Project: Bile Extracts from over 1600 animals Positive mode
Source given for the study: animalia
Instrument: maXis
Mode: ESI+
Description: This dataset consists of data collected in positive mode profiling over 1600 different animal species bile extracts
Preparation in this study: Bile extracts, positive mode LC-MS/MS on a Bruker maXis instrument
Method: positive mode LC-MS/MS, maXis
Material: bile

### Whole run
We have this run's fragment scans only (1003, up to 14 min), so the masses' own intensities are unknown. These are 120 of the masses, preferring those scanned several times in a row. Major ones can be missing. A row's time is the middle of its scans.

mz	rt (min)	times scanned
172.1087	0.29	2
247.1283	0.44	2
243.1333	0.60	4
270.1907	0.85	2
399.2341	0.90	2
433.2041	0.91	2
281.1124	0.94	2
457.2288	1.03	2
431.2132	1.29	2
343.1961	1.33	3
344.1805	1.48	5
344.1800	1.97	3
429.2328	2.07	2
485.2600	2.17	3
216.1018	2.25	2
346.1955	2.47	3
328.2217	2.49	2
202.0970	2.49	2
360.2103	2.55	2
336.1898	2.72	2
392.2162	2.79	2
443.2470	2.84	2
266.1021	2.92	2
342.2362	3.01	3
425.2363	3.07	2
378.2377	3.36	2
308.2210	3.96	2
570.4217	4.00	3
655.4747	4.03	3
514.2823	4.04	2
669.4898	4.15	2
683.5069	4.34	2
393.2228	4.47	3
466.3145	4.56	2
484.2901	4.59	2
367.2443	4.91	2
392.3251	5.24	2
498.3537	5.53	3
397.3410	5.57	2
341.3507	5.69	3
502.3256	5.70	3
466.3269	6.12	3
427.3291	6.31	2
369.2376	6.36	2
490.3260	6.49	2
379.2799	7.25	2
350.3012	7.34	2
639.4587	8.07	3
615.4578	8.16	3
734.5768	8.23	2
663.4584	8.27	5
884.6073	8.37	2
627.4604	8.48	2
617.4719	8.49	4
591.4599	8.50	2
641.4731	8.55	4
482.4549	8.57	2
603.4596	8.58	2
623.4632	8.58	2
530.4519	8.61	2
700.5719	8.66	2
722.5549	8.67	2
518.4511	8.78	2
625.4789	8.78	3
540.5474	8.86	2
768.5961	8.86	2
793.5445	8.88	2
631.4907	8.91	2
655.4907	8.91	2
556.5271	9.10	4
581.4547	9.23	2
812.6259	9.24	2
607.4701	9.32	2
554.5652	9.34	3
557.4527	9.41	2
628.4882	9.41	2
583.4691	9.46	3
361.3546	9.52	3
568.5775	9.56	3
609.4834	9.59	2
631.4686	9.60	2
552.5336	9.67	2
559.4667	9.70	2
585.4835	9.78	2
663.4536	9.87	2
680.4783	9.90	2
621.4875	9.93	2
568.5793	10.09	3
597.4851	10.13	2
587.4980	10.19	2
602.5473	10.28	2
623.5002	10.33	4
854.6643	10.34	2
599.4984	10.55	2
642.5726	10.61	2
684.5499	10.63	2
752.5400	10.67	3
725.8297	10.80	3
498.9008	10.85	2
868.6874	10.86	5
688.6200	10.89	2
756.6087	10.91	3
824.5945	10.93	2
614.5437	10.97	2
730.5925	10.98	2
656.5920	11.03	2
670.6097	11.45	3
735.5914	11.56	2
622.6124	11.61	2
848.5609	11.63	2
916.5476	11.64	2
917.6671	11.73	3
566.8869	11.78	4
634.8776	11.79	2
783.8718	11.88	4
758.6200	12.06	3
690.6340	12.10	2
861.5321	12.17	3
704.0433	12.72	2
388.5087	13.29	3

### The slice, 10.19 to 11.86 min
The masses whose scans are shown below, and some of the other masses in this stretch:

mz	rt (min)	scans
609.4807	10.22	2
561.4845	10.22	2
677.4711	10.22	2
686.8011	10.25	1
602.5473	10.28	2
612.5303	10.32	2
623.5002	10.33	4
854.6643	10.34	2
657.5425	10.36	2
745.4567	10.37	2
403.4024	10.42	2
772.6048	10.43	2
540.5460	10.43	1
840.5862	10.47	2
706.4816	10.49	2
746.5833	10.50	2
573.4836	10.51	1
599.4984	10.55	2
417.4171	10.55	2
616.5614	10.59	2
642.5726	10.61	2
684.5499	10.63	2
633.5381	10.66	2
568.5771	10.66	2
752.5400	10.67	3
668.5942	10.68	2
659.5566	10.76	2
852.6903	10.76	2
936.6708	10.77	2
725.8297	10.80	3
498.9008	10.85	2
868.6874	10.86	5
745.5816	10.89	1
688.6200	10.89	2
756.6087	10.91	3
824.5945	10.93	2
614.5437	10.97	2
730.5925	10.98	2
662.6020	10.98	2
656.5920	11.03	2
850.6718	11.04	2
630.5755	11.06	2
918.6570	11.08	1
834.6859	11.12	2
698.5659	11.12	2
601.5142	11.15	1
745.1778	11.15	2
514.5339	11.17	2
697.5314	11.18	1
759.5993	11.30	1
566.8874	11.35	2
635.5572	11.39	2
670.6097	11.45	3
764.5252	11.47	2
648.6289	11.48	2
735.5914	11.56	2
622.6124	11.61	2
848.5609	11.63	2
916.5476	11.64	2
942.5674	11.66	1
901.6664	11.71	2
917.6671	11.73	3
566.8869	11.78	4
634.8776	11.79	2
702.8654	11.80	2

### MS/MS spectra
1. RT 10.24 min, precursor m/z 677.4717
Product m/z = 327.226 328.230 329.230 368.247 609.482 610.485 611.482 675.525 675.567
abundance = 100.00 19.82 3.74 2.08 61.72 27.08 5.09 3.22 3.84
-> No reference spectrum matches. Ranked ion formulas (unconfirmed): C36H70O9P+, score 0.18.

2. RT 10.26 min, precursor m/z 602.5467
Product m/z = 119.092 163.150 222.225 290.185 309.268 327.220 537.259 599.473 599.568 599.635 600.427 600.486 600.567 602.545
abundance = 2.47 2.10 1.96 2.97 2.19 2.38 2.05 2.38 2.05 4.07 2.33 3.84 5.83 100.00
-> Ion formula C37H73NNaO3+; adduct and structure open. This ion alone may not settle the call.

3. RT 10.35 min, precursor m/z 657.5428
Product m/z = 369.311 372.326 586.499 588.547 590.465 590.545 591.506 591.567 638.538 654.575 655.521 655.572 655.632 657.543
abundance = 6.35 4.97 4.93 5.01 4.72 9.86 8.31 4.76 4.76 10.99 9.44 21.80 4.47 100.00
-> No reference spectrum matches. No confident formula.

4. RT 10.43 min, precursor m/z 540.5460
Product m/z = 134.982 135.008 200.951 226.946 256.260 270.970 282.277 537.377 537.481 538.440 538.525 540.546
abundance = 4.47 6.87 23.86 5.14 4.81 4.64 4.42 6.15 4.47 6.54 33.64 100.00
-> Likely inorganic or metal-containing ion. Estimated probability 0.80.

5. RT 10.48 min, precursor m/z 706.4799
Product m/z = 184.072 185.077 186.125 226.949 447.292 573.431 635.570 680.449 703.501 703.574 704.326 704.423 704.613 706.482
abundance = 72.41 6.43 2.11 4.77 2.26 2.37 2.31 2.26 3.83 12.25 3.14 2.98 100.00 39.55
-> ether phosphatidylcholine; PC O-32:7; C40H68NO7P; [M+H]+. Sum composition; the individual chains are not resolved.
Assigned peaks:
184.072 C5H15NO4P+
706.482 C40H69NO7P+ precursor

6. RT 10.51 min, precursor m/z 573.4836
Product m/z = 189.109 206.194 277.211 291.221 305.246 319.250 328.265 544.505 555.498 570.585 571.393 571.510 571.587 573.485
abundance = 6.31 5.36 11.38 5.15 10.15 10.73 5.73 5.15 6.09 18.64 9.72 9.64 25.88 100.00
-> Tentative composition C35H66NaO4+. This scan alone may not settle the call.

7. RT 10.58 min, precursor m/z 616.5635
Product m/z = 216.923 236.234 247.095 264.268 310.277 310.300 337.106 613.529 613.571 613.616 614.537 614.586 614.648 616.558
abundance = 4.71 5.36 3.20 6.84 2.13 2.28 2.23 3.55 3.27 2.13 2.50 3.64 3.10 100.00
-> Tentative composition C40H74NO3+. This scan alone may not settle the call.

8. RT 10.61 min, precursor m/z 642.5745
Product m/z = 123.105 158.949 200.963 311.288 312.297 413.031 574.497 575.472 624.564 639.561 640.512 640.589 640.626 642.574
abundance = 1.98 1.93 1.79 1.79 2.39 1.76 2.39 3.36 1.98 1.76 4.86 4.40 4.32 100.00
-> Tentative composition C42H76NO3+. This scan alone may not settle the call.

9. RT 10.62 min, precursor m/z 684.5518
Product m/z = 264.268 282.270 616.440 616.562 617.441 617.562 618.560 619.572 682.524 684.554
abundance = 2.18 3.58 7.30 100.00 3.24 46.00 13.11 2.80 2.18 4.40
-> Likely inorganic or metal-containing ion. Estimated probability 0.80.

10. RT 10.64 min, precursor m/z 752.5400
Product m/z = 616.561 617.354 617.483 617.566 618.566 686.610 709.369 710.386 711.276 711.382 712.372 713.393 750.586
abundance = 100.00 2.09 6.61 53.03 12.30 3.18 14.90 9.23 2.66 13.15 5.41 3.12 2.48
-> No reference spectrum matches. Ranked ion formulas (unconfirmed): C39H79NO10P+, score 0.20.

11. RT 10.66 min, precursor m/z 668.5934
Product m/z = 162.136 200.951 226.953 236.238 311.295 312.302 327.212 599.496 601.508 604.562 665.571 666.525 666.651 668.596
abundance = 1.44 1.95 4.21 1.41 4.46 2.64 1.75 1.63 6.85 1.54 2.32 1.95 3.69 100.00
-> Tentative composition C42H79NNaO3+. This ion alone may not settle the call.

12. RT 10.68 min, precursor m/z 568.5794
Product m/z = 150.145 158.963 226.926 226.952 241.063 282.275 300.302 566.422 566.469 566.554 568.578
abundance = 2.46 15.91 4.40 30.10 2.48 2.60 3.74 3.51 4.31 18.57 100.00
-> Likely inorganic or metal-containing ion. Estimated probability 0.80.

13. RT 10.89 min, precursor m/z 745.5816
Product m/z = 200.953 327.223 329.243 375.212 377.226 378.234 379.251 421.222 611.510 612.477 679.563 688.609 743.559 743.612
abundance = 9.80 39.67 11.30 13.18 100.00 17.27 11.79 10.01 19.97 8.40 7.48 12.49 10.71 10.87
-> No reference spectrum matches. Ranked ion formulas (unconfirmed): C41H82N2O7P+, score 0.14.

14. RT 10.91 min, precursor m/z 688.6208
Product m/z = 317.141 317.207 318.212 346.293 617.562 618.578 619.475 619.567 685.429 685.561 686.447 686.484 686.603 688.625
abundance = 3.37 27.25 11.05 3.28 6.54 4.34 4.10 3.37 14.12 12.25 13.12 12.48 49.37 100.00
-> Likely inorganic or metal-containing ion. This scan alone may not settle the call. Estimated probability 0.77.

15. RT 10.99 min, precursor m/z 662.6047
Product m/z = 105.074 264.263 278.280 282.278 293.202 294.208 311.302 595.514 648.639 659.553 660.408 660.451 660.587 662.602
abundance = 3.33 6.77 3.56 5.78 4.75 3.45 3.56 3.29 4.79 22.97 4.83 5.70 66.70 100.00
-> Likely inorganic or metal-containing ion. Estimated probability 0.80.

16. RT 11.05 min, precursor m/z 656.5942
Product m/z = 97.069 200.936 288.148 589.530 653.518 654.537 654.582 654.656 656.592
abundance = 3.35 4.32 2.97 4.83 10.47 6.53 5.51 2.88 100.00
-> Ion formula C41H79NNaO3+; adduct and structure open. This ion alone may not settle the call.

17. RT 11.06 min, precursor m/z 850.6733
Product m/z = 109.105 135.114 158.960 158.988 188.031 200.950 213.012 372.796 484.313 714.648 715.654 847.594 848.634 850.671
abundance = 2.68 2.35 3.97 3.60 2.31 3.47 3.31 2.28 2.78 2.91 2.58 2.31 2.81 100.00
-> Tentative composition C50H93NO7P+. This scan alone may not settle the call.

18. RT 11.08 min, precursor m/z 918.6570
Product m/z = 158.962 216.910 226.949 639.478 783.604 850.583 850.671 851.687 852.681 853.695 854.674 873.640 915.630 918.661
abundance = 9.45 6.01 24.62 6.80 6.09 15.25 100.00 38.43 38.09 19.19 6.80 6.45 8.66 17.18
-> Tentative composition C51H94NNaO9P+. This ion alone may not settle the call.

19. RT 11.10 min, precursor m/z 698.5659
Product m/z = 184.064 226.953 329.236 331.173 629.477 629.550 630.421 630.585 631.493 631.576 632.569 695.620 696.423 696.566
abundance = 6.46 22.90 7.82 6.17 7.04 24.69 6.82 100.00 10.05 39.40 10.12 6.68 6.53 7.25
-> Likely inorganic or metal-containing ion. Estimated probability 0.80.

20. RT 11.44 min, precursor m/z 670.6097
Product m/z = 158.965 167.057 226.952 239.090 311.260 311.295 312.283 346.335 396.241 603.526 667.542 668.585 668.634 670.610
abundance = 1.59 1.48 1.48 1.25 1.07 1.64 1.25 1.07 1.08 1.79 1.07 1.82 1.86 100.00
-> Likely inorganic or metal-containing ion. This scan alone may not settle the call. Estimated probability 0.76.

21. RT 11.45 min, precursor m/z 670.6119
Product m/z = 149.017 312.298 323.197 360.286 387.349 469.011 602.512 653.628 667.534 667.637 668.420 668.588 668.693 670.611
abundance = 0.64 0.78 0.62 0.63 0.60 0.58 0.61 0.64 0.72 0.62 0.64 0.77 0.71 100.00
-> Tentative composition C42H81NNaO3+. This ion alone may not settle the call.

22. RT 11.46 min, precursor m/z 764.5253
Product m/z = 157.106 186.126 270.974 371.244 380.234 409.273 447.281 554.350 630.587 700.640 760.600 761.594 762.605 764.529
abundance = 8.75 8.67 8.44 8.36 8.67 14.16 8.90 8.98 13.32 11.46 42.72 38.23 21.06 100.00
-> Tentative composition C43H75NO8P+. This scan alone may not settle the call.

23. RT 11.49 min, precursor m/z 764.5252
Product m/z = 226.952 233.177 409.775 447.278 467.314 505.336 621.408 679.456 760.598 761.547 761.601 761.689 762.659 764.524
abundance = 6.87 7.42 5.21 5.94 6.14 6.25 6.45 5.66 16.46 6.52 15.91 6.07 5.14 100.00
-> Tentative composition C43H75NO8P+. This scan alone may not settle the call.

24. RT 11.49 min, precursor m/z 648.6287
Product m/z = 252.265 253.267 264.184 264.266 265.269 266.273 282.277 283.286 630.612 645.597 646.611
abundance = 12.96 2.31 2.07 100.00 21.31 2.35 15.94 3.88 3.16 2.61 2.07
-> [M+H]+ of Cer 18:1;O2/24:1, C42H81NO3 (rule-based lipid annotation).
Assigned peaks:
264.266 C18H34N+
282.277 C18H36NO+

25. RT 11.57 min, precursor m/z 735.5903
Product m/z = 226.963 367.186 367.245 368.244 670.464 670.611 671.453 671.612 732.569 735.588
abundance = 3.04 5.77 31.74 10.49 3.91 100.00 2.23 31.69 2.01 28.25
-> Tentative composition C46H80NaO5+. This scan alone may not settle the call.

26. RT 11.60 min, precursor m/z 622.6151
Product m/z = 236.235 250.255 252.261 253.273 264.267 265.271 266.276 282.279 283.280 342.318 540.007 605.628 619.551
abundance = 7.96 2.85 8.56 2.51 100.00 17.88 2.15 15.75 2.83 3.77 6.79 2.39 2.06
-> Tentatively the lipid Cer 40:1;O2 (C40H79NO3, [M+H]+). This scan alone may not settle the call. Estimated probability 0.68.
Assigned peaks:
236.235 C16H30N+
264.267 C18H34N+
282.279 C18H36NO+

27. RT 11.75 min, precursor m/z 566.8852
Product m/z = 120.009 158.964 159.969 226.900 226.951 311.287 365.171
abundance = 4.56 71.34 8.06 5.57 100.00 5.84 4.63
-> Likely salt cluster ion. Estimated probability 0.80.

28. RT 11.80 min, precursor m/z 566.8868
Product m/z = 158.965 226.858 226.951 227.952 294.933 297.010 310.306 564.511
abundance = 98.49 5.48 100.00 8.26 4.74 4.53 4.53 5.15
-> Likely salt cluster ion. Estimated probability 0.80.

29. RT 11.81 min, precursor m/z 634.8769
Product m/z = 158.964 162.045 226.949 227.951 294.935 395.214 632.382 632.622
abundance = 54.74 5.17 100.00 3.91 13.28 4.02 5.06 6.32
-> Likely salt cluster ion. Estimated probability 0.80.

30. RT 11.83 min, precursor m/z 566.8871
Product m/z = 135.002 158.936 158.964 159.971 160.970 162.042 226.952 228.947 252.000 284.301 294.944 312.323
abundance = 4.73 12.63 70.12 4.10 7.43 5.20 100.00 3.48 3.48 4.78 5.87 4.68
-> Likely salt cluster ion. Estimated probability 0.80.

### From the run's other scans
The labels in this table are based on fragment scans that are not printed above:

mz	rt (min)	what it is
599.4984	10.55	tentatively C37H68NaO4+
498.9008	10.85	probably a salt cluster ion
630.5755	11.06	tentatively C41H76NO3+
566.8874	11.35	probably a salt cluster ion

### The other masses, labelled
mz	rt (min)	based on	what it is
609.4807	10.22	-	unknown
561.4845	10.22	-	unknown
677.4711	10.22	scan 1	unknown
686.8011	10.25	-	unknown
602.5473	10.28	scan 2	probably C37H73NNaO3+
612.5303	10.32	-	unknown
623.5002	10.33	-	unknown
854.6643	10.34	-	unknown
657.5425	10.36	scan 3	unknown
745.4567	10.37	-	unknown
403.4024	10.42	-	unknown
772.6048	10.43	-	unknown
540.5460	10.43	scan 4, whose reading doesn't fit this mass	unknown
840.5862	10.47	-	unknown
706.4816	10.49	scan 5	PC O-32:7, C40H68NO7P [M+H]+
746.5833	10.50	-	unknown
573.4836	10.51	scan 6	tentatively C35H66NaO4+
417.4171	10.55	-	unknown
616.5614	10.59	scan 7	tentatively C40H74NO3+
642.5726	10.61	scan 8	tentatively C42H76NO3+
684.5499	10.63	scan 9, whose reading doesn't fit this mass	unknown
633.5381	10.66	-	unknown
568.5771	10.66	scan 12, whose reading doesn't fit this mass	unknown
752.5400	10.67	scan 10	unknown
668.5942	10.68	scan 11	tentatively C42H79NNaO3+
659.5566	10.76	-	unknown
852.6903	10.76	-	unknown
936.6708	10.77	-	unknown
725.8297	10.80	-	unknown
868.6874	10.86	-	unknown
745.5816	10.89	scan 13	unknown
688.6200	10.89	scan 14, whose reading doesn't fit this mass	unknown
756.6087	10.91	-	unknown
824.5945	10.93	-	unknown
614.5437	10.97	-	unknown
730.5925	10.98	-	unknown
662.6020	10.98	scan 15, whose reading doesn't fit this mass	unknown
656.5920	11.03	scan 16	probably C41H79NNaO3+
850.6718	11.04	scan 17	tentatively C50H93NO7P+
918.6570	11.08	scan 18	tentatively C51H94NNaO9P+
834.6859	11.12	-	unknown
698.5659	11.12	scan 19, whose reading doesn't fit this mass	unknown
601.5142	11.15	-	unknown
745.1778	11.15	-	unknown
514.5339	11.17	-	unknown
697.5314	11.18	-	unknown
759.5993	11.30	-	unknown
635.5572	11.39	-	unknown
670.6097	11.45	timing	probably [M+Na]+ of the molecule that gives 648.6289 (Cer 18:1;O2/24:1)
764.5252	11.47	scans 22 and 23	tentatively C43H75NO8P+
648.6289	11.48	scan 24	Cer 18:1;O2/24:1, C42H81NO3 [M+H]+
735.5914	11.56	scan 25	tentatively C46H80NaO5+
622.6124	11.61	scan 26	tentatively Cer 40:1;O2, C40H79NO3 [M+H]+
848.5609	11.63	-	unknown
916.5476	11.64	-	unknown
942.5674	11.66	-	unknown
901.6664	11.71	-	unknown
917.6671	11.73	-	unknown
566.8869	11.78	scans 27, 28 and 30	probably a salt cluster ion
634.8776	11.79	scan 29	probably a salt cluster ion
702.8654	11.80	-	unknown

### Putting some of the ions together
- At 11.48 min, 2 masses probably come from one molecule, Cer 18:1;O2/24:1 (C42H81NO3): 648.6289 [M+H]+ and 670.6097 [M+Na]+.